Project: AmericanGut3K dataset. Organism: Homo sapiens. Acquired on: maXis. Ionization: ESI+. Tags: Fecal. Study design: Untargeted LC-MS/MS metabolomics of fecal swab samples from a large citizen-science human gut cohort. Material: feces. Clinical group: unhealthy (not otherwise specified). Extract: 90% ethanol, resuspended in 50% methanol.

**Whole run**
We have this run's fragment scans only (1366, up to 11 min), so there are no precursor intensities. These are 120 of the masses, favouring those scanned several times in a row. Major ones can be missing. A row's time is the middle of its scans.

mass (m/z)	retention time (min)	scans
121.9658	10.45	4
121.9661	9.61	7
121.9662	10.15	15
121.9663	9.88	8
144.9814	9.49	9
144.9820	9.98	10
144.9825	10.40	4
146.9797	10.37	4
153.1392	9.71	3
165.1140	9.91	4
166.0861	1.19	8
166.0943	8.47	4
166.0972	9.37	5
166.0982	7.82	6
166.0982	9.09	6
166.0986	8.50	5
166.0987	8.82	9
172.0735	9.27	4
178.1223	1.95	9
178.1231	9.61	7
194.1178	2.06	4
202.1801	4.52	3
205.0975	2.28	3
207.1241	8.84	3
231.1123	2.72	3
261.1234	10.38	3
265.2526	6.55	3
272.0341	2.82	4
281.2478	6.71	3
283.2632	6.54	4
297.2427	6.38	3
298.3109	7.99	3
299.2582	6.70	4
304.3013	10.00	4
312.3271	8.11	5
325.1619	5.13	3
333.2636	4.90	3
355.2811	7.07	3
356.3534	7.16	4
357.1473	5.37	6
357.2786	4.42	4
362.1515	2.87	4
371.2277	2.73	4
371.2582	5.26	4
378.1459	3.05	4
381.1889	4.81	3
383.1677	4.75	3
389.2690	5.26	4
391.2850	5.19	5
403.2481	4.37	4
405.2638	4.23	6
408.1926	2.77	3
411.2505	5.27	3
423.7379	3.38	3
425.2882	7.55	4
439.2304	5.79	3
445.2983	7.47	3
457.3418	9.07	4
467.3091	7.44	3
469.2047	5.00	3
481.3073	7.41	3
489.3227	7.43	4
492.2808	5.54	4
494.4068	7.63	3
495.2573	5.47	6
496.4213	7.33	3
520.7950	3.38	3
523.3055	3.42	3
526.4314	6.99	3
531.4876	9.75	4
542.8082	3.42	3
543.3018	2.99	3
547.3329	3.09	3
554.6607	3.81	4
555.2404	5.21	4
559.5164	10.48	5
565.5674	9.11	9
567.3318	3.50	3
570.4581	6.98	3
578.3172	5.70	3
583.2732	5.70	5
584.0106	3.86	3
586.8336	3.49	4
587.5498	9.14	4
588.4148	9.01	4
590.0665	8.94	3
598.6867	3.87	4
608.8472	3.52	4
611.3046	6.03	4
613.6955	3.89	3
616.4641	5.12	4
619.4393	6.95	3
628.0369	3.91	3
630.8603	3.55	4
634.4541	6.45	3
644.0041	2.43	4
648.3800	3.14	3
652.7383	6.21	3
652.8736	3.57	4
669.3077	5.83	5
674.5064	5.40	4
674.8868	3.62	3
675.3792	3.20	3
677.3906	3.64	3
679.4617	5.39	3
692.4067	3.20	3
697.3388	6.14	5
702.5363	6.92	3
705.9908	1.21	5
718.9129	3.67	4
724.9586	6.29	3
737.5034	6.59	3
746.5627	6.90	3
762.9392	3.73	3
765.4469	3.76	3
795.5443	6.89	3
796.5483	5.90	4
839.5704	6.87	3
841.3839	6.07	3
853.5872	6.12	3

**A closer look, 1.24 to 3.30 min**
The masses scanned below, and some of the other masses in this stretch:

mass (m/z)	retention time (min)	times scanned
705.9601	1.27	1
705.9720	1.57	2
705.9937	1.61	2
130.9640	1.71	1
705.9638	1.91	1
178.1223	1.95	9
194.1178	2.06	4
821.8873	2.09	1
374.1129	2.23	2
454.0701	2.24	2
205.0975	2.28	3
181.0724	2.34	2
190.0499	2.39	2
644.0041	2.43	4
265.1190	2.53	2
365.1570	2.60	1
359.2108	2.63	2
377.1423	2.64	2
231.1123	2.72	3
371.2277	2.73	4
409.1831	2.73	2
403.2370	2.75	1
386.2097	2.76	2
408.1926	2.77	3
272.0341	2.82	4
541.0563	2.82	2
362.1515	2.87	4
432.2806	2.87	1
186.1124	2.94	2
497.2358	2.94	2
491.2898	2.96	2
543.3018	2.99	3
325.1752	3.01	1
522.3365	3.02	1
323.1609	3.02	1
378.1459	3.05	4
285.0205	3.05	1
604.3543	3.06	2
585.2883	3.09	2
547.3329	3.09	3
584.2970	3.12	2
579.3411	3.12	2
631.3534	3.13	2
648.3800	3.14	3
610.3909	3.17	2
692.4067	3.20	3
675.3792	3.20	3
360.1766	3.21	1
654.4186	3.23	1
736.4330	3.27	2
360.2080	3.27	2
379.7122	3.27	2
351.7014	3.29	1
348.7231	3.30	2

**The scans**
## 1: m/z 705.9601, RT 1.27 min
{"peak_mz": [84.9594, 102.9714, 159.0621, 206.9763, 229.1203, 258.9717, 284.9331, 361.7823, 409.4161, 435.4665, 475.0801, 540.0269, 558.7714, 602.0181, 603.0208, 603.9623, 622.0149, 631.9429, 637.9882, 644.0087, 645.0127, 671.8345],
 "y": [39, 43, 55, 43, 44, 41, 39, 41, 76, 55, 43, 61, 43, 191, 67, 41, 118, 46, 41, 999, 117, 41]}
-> Best formula C14H16FN7O19P2 as [M+K]+; not identified further.
Peaks: 637.9882 = C13H15FN7O18P2+ (CHKO lost)

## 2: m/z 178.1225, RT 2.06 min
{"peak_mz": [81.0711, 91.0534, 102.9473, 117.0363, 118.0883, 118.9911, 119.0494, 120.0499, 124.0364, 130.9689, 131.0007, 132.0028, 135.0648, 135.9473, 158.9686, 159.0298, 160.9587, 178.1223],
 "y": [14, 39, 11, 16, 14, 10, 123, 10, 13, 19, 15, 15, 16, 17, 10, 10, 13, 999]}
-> The ion is C11H16NO+. Confidence 0.99.
Peaks: 91.0534 = C7H7+ (C4H9NO lost) | 119.0494 = C8H7O+ (C3H9N lost) | 178.1223 = precursor

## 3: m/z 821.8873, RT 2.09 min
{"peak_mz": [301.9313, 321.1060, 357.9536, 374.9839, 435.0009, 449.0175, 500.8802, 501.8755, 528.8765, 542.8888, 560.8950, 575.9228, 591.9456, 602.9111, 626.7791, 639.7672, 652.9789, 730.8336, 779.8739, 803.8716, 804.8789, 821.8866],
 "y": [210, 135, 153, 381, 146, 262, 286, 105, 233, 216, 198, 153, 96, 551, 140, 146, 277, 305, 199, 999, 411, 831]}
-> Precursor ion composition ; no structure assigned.

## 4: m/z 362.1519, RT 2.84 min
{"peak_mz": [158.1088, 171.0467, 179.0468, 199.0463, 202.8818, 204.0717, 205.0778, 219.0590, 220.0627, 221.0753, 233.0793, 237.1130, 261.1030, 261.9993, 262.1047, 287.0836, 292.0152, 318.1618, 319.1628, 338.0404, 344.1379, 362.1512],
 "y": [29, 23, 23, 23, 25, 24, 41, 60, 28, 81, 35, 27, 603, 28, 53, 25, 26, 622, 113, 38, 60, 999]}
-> Likely Levofloxacin, CC1COc2c(N3CCN(C)CC3)c(F)cc3c(=O)c(C(=O)O)cn1c23 (C18H20FN3O4, [M+H]+). Confidence 0.88. Class: Quinolines and derivatives.
Peaks: 158.1088 = C7H13FN3+ | 205.0778 = C11H10FN2O+ | 219.0590 = C16H8F+ | 221.0753 = C16H10F+ | 237.1130 = C13H17O4+ | 318.1618 = C17H21FN3O2+ (CO2 lost) | 344.1379 = C18H19FN3O3+ (H2O lost) | 362.1512 = precursor
Possible structures for C18H20FN3O4 [M+H]+ (probability): 0.88 Levofloxacin, CC1COc2c(N3CCN(C)CC3)c(F)cc3c(=O)c(C(=O)O)cn1c23 | 0.12 none of these

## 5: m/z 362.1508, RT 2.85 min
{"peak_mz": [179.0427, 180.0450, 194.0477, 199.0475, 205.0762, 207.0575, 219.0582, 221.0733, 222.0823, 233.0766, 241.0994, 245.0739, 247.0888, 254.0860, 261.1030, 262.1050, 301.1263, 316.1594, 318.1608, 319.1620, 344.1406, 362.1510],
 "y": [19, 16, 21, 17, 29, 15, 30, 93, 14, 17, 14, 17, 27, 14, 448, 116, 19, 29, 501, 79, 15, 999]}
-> Level 3: C18H20FN3O4 | [M+H]+ | Levofloxacin or isomer | CC1COc2c(N3CCN(C)CC3)c(F)cc3c(=O)c(C(=O)O)cn1c23. Class: Organoheterocyclic compounds > Quinolines and derivatives.
Peaks: 205.0762 = C11H10FN2O+ | 233.0766 = C17H10F+ | 247.0888 = C13H12FN2O2+ | 318.1608 = C17H21FN3O2+ (CO2 lost) | 344.1406 = C18H19FN3O3+ (H2O lost) | 362.1510 = precursor

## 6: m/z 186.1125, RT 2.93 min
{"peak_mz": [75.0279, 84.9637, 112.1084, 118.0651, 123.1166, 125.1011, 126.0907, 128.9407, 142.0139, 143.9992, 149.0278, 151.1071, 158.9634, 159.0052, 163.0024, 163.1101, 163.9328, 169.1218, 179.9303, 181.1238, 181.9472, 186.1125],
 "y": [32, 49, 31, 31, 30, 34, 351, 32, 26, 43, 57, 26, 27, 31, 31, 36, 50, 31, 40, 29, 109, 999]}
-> C9H16NO3+; most likely C9H15NO3 as [M+H]+. No structure assigned.

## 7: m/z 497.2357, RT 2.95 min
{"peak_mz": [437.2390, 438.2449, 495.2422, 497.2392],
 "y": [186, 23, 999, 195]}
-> Best ion formula, uncertain: C20H42KO11+. Another ion of the same compound would help confirm this. Some main peaks are unassigned, so the spectrum may be mixed.

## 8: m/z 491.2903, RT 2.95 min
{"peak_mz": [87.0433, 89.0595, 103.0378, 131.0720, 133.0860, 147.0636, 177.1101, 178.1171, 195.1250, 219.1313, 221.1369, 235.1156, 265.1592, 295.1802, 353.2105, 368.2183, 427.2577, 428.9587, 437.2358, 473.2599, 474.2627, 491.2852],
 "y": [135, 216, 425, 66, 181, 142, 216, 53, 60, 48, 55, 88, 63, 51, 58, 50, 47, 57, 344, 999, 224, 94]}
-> Best ion formula, uncertain: C28H44O5P+. The call may need more than this one scan.

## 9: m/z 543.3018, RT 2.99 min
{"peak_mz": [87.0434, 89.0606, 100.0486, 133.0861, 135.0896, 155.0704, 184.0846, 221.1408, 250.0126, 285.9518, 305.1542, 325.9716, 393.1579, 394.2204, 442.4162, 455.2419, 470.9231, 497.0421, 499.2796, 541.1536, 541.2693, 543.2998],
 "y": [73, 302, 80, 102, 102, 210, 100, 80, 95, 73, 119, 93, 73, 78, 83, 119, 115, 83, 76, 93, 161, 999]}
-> Best ion formula, uncertain: C24H47O13+. This scan alone may not settle the call.

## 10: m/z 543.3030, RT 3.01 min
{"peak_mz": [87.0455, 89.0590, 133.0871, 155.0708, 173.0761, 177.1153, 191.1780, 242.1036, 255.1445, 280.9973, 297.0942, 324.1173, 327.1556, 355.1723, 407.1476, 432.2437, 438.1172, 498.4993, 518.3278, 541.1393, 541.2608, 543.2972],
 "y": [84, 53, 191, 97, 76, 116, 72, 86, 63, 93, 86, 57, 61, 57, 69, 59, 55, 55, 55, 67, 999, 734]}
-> Best ion formula, uncertain: C24H47O13+. This scan alone may not settle the call.

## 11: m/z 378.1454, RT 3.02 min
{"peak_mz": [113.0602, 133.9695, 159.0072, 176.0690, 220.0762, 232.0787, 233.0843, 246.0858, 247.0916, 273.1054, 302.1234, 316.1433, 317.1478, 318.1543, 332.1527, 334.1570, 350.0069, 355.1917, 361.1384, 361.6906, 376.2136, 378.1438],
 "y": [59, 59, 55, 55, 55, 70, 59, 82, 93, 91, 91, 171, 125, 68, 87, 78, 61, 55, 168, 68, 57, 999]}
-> The ion is C18H21FN3O5+. This scan alone may not settle the call.

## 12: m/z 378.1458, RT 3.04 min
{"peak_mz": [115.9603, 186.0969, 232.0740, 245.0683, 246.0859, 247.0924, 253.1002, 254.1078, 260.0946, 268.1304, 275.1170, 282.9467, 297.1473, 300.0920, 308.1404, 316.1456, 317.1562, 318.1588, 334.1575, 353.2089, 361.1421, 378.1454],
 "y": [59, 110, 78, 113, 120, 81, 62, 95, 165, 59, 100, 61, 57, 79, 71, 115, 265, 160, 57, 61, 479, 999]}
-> Likely Levofloxacin N-oxide, CC1COc2c(N3CC[N+](C)([O-])CC3)c(F)cc3c(=O)c(C(=O)O)cn1c23 or a close isomer (C18H20FN3O5, [M+H]+). Confidence 0.75. Class: Quinolines and derivatives.
Peaks: 246.0859 = C12H12N3O3+ | 254.1078 = C15H13FN3+ | 275.1170 = C15H16FN2O2+ | 316.1456 = C17H19FN3O2+ (CH2O3 lost) | 334.1575 = C17H21FN3O3+ (CO2 lost) | 361.1421 = C18H20FN3O4+• | 378.1454 = precursor
Possible structures for C18H20FN3O5 [M+H]+ (probability): 0.43 Levofloxacin N-oxide, CC1COc2c(N3CC[N+](C)([O-])CC3)c(F)cc3c(=O)c(C(=O)O)cn1c23 | 0.05 CC1COc2c(F)c(N3CC[N+](C)([O-])CC3)cc3c(=O)c(C(=O)O)cn1c23 (in silico) | 0.03 CC1COc2c([N+]3([O-])CCN(C)CC3)c(F)cc3c(=O)c(C(=O)O)cn1c23 | 0.49 none of these

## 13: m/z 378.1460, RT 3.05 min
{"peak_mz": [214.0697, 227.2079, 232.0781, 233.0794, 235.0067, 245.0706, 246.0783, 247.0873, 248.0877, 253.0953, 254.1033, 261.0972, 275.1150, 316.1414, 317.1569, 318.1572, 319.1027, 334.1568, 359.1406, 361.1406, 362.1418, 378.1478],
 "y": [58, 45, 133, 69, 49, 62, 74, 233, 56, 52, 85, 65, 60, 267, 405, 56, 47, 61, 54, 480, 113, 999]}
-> Tentatively Levofloxacin N-oxide, CC1COc2c(N3CC[N+](C)([O-])CC3)c(F)cc3c(=O)c(C(=O)O)cn1c23 (C18H20FN3O5, [M+H]+). Confidence 0.68. Class: Quinolines and derivatives.
Peaks: 214.0697 = C9H12NO5+ | 233.0794 = C13H13O4+ | 253.0953 = C15H13N2O2+ | 254.1033 = C12H16NO5+ | 334.1568 = C17H21FN3O3+ (CO2 lost) | 361.1406 = C18H20FN3O4+• | 378.1478 = precursor
Possible structures for C18H20FN3O5 [M+H]+ (probability): 0.68 Levofloxacin N-oxide, CC1COc2c(N3CC[N+](C)([O-])CC3)c(F)cc3c(=O)c(C(=O)O)cn1c23 | 0.05 CC1COc2c(N3CCN(C)CC3)c(F)cc3c2[N+]1([O-])C=C(C(=O)O)C3=O | 0.27 none of these

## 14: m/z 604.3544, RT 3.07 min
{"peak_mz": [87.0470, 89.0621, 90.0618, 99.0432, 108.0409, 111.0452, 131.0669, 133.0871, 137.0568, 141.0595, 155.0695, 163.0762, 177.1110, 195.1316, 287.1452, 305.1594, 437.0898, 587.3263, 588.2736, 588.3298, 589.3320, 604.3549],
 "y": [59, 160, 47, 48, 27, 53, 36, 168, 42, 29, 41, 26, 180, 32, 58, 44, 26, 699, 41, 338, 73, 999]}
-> C26H54NO14+; most likely C26H50O14 as [M+NH4]+. No structure assigned. This scan alone may not settle the call. Confidence 0.90.
Peaks: 99.0432 = C5H7O2+ | 155.0695 = C8H11O3+ | 177.1110 = C8H17O4+ | 305.1594 = C14H25O7+ | 587.3263 = C26H51O14+ (NH3 lost) | 604.3549 = precursor

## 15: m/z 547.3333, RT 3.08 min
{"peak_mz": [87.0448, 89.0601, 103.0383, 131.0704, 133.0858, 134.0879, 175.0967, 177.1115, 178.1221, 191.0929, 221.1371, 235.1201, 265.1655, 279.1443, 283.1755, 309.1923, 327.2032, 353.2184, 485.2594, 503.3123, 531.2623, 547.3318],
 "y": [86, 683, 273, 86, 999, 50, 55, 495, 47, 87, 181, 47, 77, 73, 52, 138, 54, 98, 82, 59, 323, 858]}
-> Tentatively dodecaethylene glycol, OCCOCCOCCOCCOCCOCCOCCOCCOCCOCCOCCOCCO (C24H50O13, [M+H]+). Confidence 0.68. Class: Organooxygen compounds.
Peaks: 87.0448 = C4H7O2+ | 89.0601 = C4H9O2+ | 103.0383 = C4H7O3+ | 131.0704 = C6H11O3+ | 133.0858 = C6H13O3+ | 175.0967 = C8H15O4+ | 177.1115 = C8H17O4+ | 221.1371 = C10H21O5+ | 265.1655 = C12H25O6+ | 279.1443 = C12H23O7+ | 283.1755 = C12H27O7+ | 353.2184 = C16H33O8+ | 485.2594 = C21H41O12+ | 547.3318 = precursor
Possible structures for C24H50O13 [M+H]+ (probability): 0.68 dodecaethylene glycol, OCCOCCOCCOCCOCCOCCOCCOCCOCCOCCOCCOCCO | 0.32 none of these

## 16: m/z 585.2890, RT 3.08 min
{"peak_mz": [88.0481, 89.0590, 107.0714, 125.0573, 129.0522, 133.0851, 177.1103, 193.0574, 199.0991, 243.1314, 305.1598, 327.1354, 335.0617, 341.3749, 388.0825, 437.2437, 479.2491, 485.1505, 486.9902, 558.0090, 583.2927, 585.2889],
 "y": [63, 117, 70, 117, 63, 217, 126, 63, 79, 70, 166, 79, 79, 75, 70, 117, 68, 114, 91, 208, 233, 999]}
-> Elutes with scan 15, and the two masses fit one molecule, C24H50O13, as [M+H]+ there and [M+K]+ here. The ion is then C24H50KO13+.

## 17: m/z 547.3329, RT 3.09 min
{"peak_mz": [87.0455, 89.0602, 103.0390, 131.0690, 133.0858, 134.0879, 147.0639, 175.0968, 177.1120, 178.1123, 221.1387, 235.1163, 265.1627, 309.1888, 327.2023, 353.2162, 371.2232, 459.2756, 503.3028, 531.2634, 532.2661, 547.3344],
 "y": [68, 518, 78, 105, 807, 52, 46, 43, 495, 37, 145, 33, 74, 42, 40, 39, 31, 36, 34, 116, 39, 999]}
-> Tentatively dodecaethylene glycol, OCCOCCOCCOCCOCCOCCOCCOCCOCCOCCOCCOCCO (C24H50O13, [M+H]+). Confidence 0.70. Class: Organooxygen compounds.
Peaks: 89.0602 = C4H9O2+ | 103.0390 = C4H7O3+ | 131.0690 = C6H11O3+ | 133.0858 = C6H13O3+ | 147.0639 = C6H11O4+ | 175.0968 = C8H15O4+ | 177.1120 = C8H17O4+ | 221.1387 = C10H21O5+ | 235.1163 = C10H19O6+ | 265.1627 = C12H25O6+ | 309.1888 = C14H29O7+ | 327.2023 = C14H31O8+ | 353.2162 = C16H33O8+ | 503.3028 = C22H47O12+ (C2H4O lost) | 547.3344 = precursor
Possible structures for C24H50O13 [M+H]+ (probability): 0.70 dodecaethylene glycol, OCCOCCOCCOCCOCCOCCOCCOCCOCCOCCOCCOCCO | 0.30 none of these

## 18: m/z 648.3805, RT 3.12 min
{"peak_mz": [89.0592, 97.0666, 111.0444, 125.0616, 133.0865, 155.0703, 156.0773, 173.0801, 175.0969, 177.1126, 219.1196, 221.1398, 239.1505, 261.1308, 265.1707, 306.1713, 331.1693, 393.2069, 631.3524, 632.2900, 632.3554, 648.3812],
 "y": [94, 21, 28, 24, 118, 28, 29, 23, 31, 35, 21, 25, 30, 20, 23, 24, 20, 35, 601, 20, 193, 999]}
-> C28H58NO15+; most likely C28H54O15 as [M+NH4]+. No structure assigned. Confidence 0.89.
Peaks: 89.0592 = C4H9O2+ | 111.0444 = C6H7O2+ | 133.0865 = C6H13O3+ | 155.0703 = C8H11O3+ | 175.0969 = C8H15O4+ | 177.1126 = C8H17O4+ | 631.3524 = C28H55O15+ (NH3 lost) | 648.3812 = precursor
Possible structures for C28H54O15 [M+NH4]+ (probability): 0.08 OCCOCCOCCOCCOCCOCCOC1COC2C(OCCOCCOCCOCCOCCO)COC12 (in silico) | 0.05 O=C(O)CCCCC(=O)OCCOCCOCCOCCOCCOCCOCCOCCOCCOCCOCCO | 0.87 none of these

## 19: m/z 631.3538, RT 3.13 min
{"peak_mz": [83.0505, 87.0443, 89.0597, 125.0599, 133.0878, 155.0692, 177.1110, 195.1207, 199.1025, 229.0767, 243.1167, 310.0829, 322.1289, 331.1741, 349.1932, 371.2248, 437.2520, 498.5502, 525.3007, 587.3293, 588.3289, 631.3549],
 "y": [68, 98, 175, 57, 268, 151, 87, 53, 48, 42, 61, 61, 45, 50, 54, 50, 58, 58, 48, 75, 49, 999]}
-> Elutes with scan 18, and together they fit one molecule, C28H54O15, as [M+NH4]+ there and [M+H]+ here. That would make the ion C28H55O15+.

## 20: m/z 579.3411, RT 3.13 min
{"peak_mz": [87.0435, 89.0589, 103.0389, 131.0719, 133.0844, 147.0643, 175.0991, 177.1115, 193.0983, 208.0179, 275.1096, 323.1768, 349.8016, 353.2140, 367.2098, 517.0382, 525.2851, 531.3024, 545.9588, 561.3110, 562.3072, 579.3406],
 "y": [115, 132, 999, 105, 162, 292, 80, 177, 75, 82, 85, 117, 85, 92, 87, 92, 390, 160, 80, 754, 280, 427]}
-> Small ions: 103.0389 C4H7O3+, 89.0589 C4H9O2+, 87.0435 C4H7O2+.

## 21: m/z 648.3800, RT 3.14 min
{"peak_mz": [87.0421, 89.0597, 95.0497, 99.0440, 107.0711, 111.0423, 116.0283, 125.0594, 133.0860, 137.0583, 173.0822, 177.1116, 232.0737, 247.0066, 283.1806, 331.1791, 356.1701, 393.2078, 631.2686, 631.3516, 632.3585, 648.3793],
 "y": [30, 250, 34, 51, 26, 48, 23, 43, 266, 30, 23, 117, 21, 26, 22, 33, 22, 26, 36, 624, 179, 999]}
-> C28H58NO15+; most likely C28H54O15 as [M+NH4]+. No structure assigned. Confidence 0.89.
Peaks: 89.0597 = C4H9O2+ | 95.0497 = C6H7O+ | 99.0440 = C5H7O2+ | 107.0711 = C4H11O3+ | 125.0594 = C7H9O2+ | 133.0860 = C6H13O3+ | 177.1116 = C8H17O4+ | 247.0066 = C8H7O9+ | 631.3516 = C28H55O15+ (NH3 lost) | 648.3793 = precursor
Possible structures for C28H54O15 [M+NH4]+ (probability): 0.08 OCCOCCOCCOCCOCCOCCOC1COC2C(OCCOCCOCCOCCOCCO)COC12 (in silico) | 0.05 O=C(O)CCCCC(=O)OCCOCCOCCOCCOCCOCCOCCOCCOCCOCCOCCO | 0.87 none of these

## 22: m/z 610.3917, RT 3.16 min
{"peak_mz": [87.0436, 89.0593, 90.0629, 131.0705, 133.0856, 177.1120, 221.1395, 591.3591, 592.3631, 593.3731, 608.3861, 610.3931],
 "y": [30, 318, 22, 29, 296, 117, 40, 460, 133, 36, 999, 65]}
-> Tentatively HO-PEG13-OH, OCCOCCOCCOCCOCCOCCOCCOCCOCCOCCOCCOCCOCCO (C26H54O14, [M+NH4]+). The selected precursor is its M+2 isotope peak. Confidence 0.51.

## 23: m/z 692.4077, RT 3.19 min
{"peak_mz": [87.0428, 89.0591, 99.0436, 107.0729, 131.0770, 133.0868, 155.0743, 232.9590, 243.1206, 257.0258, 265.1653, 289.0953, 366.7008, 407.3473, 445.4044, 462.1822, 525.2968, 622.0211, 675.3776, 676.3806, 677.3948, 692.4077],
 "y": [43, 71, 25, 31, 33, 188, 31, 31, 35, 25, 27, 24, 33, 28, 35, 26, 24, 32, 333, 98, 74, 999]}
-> The ion is C30H62NO16+. This scan alone may not settle the call.

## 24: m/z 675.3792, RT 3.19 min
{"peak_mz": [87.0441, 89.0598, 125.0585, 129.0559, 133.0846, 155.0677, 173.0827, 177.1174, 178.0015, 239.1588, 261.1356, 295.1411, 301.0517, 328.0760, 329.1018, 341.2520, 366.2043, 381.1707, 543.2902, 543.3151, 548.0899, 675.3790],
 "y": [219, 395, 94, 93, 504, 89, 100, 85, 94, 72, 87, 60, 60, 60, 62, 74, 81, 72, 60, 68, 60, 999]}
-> Best ion formula, uncertain: C30H59O16+.

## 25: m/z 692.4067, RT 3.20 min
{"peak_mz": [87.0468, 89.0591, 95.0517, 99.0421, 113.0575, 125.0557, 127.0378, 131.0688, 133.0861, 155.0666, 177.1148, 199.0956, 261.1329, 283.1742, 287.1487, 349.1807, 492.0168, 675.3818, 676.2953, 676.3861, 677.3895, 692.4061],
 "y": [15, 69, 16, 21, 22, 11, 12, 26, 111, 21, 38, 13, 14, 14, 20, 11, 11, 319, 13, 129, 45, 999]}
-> C30H62NO16+; most likely C30H58O16 as [M+NH4]+. No structure assigned. Confidence 0.88.
Peaks: 89.0591 = C4H9O2+ | 133.0861 = C6H13O3+ | 177.1148 = C11H15NO+• | 199.0956 = C10H15O4+ | 261.1329 = C12H21O6+ | 283.1742 = C12H27O7+ | 287.1487 = C14H23O6+ | 675.3818 = C30H59O16+ (NH3 lost) | 692.4061 = precursor
Possible structures for C30H58O16 [M+NH4]+ (probability): 0.08 OCCOCCOCCOCCOCCOCCOC1COC2C(OCCOCCOCCOCCOCCOCCO)COC12 (in silico) | 0.04 O=C(O)CCCCC(=O)OCCOCCOCCOCCOCCOCCOCCOCCOCCOCCOCCOCCO | 0.03 O=C(CCCCC(=O)OCCOCCOCCOCCOCCOCCO)OCCOCCOCCOCCOCCOCCO (in silico) | 0.85 none of these

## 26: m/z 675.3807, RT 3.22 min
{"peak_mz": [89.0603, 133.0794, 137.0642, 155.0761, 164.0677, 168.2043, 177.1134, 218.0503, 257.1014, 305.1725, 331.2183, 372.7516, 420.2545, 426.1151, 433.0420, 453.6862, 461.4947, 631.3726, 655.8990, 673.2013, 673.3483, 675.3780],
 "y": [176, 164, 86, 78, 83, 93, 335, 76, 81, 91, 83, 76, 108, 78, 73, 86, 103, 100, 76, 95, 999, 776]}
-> Comes out with scan 25, and the two masses fit one molecule, C30H58O16, as [M+NH4]+ there and [M+H]+ here. So this ion is probably C30H59O16+.

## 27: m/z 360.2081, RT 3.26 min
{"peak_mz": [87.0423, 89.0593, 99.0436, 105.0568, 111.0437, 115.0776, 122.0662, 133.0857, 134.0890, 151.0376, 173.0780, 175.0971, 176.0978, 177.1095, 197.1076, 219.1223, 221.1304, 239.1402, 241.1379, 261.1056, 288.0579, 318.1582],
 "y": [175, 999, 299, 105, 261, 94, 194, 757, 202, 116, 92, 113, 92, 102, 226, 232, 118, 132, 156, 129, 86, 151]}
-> Small ions: 89.0593 C4H9O2+.

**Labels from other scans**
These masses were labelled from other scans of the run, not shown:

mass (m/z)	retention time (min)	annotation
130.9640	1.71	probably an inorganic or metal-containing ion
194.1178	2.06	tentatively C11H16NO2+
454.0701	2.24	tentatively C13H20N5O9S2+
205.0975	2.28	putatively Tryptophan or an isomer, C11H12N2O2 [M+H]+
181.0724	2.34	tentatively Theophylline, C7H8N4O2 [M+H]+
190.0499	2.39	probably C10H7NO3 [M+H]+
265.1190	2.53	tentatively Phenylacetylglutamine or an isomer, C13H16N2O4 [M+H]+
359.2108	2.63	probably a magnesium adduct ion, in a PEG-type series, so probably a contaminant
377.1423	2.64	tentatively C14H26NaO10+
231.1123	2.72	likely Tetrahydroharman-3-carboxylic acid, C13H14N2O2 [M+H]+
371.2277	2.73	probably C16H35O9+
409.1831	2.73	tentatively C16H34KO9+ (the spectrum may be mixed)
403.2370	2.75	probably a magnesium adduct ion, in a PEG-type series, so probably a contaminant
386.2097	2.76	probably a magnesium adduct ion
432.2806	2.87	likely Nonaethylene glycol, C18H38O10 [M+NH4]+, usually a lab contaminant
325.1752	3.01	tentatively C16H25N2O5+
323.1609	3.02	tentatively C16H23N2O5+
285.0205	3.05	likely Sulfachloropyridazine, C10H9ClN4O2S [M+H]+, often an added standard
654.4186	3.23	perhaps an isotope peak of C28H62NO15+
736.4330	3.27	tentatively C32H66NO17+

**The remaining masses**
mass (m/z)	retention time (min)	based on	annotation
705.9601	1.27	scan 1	probably C14H16FN7O19P2 [M+K]+
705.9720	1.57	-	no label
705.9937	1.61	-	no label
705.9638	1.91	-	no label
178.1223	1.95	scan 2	C11H16NO+
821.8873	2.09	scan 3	no label
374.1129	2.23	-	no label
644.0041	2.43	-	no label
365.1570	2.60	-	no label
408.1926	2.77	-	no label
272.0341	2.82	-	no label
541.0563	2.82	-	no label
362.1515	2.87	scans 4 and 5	likely Levofloxacin, C18H20FN3O4 [M+H]+
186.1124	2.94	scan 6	probably C9H15NO3 [M+H]+
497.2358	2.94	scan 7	tentatively C20H42KO11+ (the spectrum may be mixed)
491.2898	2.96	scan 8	tentatively C28H44O5P+, in a PEG-type series, so probably a contaminant
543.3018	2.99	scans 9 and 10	tentatively C24H47O13+
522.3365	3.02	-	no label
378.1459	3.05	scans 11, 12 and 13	likely Levofloxacin N-oxide or an isomer, C18H20FN3O5 [M+H]+
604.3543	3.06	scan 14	probably C26H50O14 [M+NH4]+
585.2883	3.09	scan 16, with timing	probably [M+K]+ of the molecule that gives 547.3329 (tentatively dodecaethylene glycol), usually a lab contaminant
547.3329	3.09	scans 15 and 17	tentatively dodecaethylene glycol, C24H50O13 [M+H]+, usually a lab contaminant
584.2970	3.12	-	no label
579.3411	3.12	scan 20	no label
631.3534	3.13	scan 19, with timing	probably [M+H]+ of the molecule that gives 648.3800 (C28H54O15)
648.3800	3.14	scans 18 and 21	probably C28H54O15 [M+NH4]+
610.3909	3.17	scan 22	perhaps an isotope peak of C26H58NO14+
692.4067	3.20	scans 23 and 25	probably C30H58O16 [M+NH4]+
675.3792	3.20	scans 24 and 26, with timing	probably [M+H]+ of the molecule that gives 692.4067 (C30H58O16)
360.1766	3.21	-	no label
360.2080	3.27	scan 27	no label
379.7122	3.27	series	likely an ethoxylated polymer, one of a series with steps of C2H4O
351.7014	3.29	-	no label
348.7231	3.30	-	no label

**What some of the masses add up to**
- At 3.09 min, 2 masses probably come from one molecule, tentatively dodecaethylene glycol (C24H50O13), usually a lab contaminant: 547.3329 [M+H]+ and 585.2883 [M+K]+.
- At 3.14 min, 2 masses probably come from one molecule, C28H54O15: 648.3800 [M+NH4]+ and 631.3534 [M+H]+.
- At 3.20 min, 2 masses probably come from one molecule, C30H58O16: 692.4067 [M+NH4]+ and 675.3792 [M+H]+.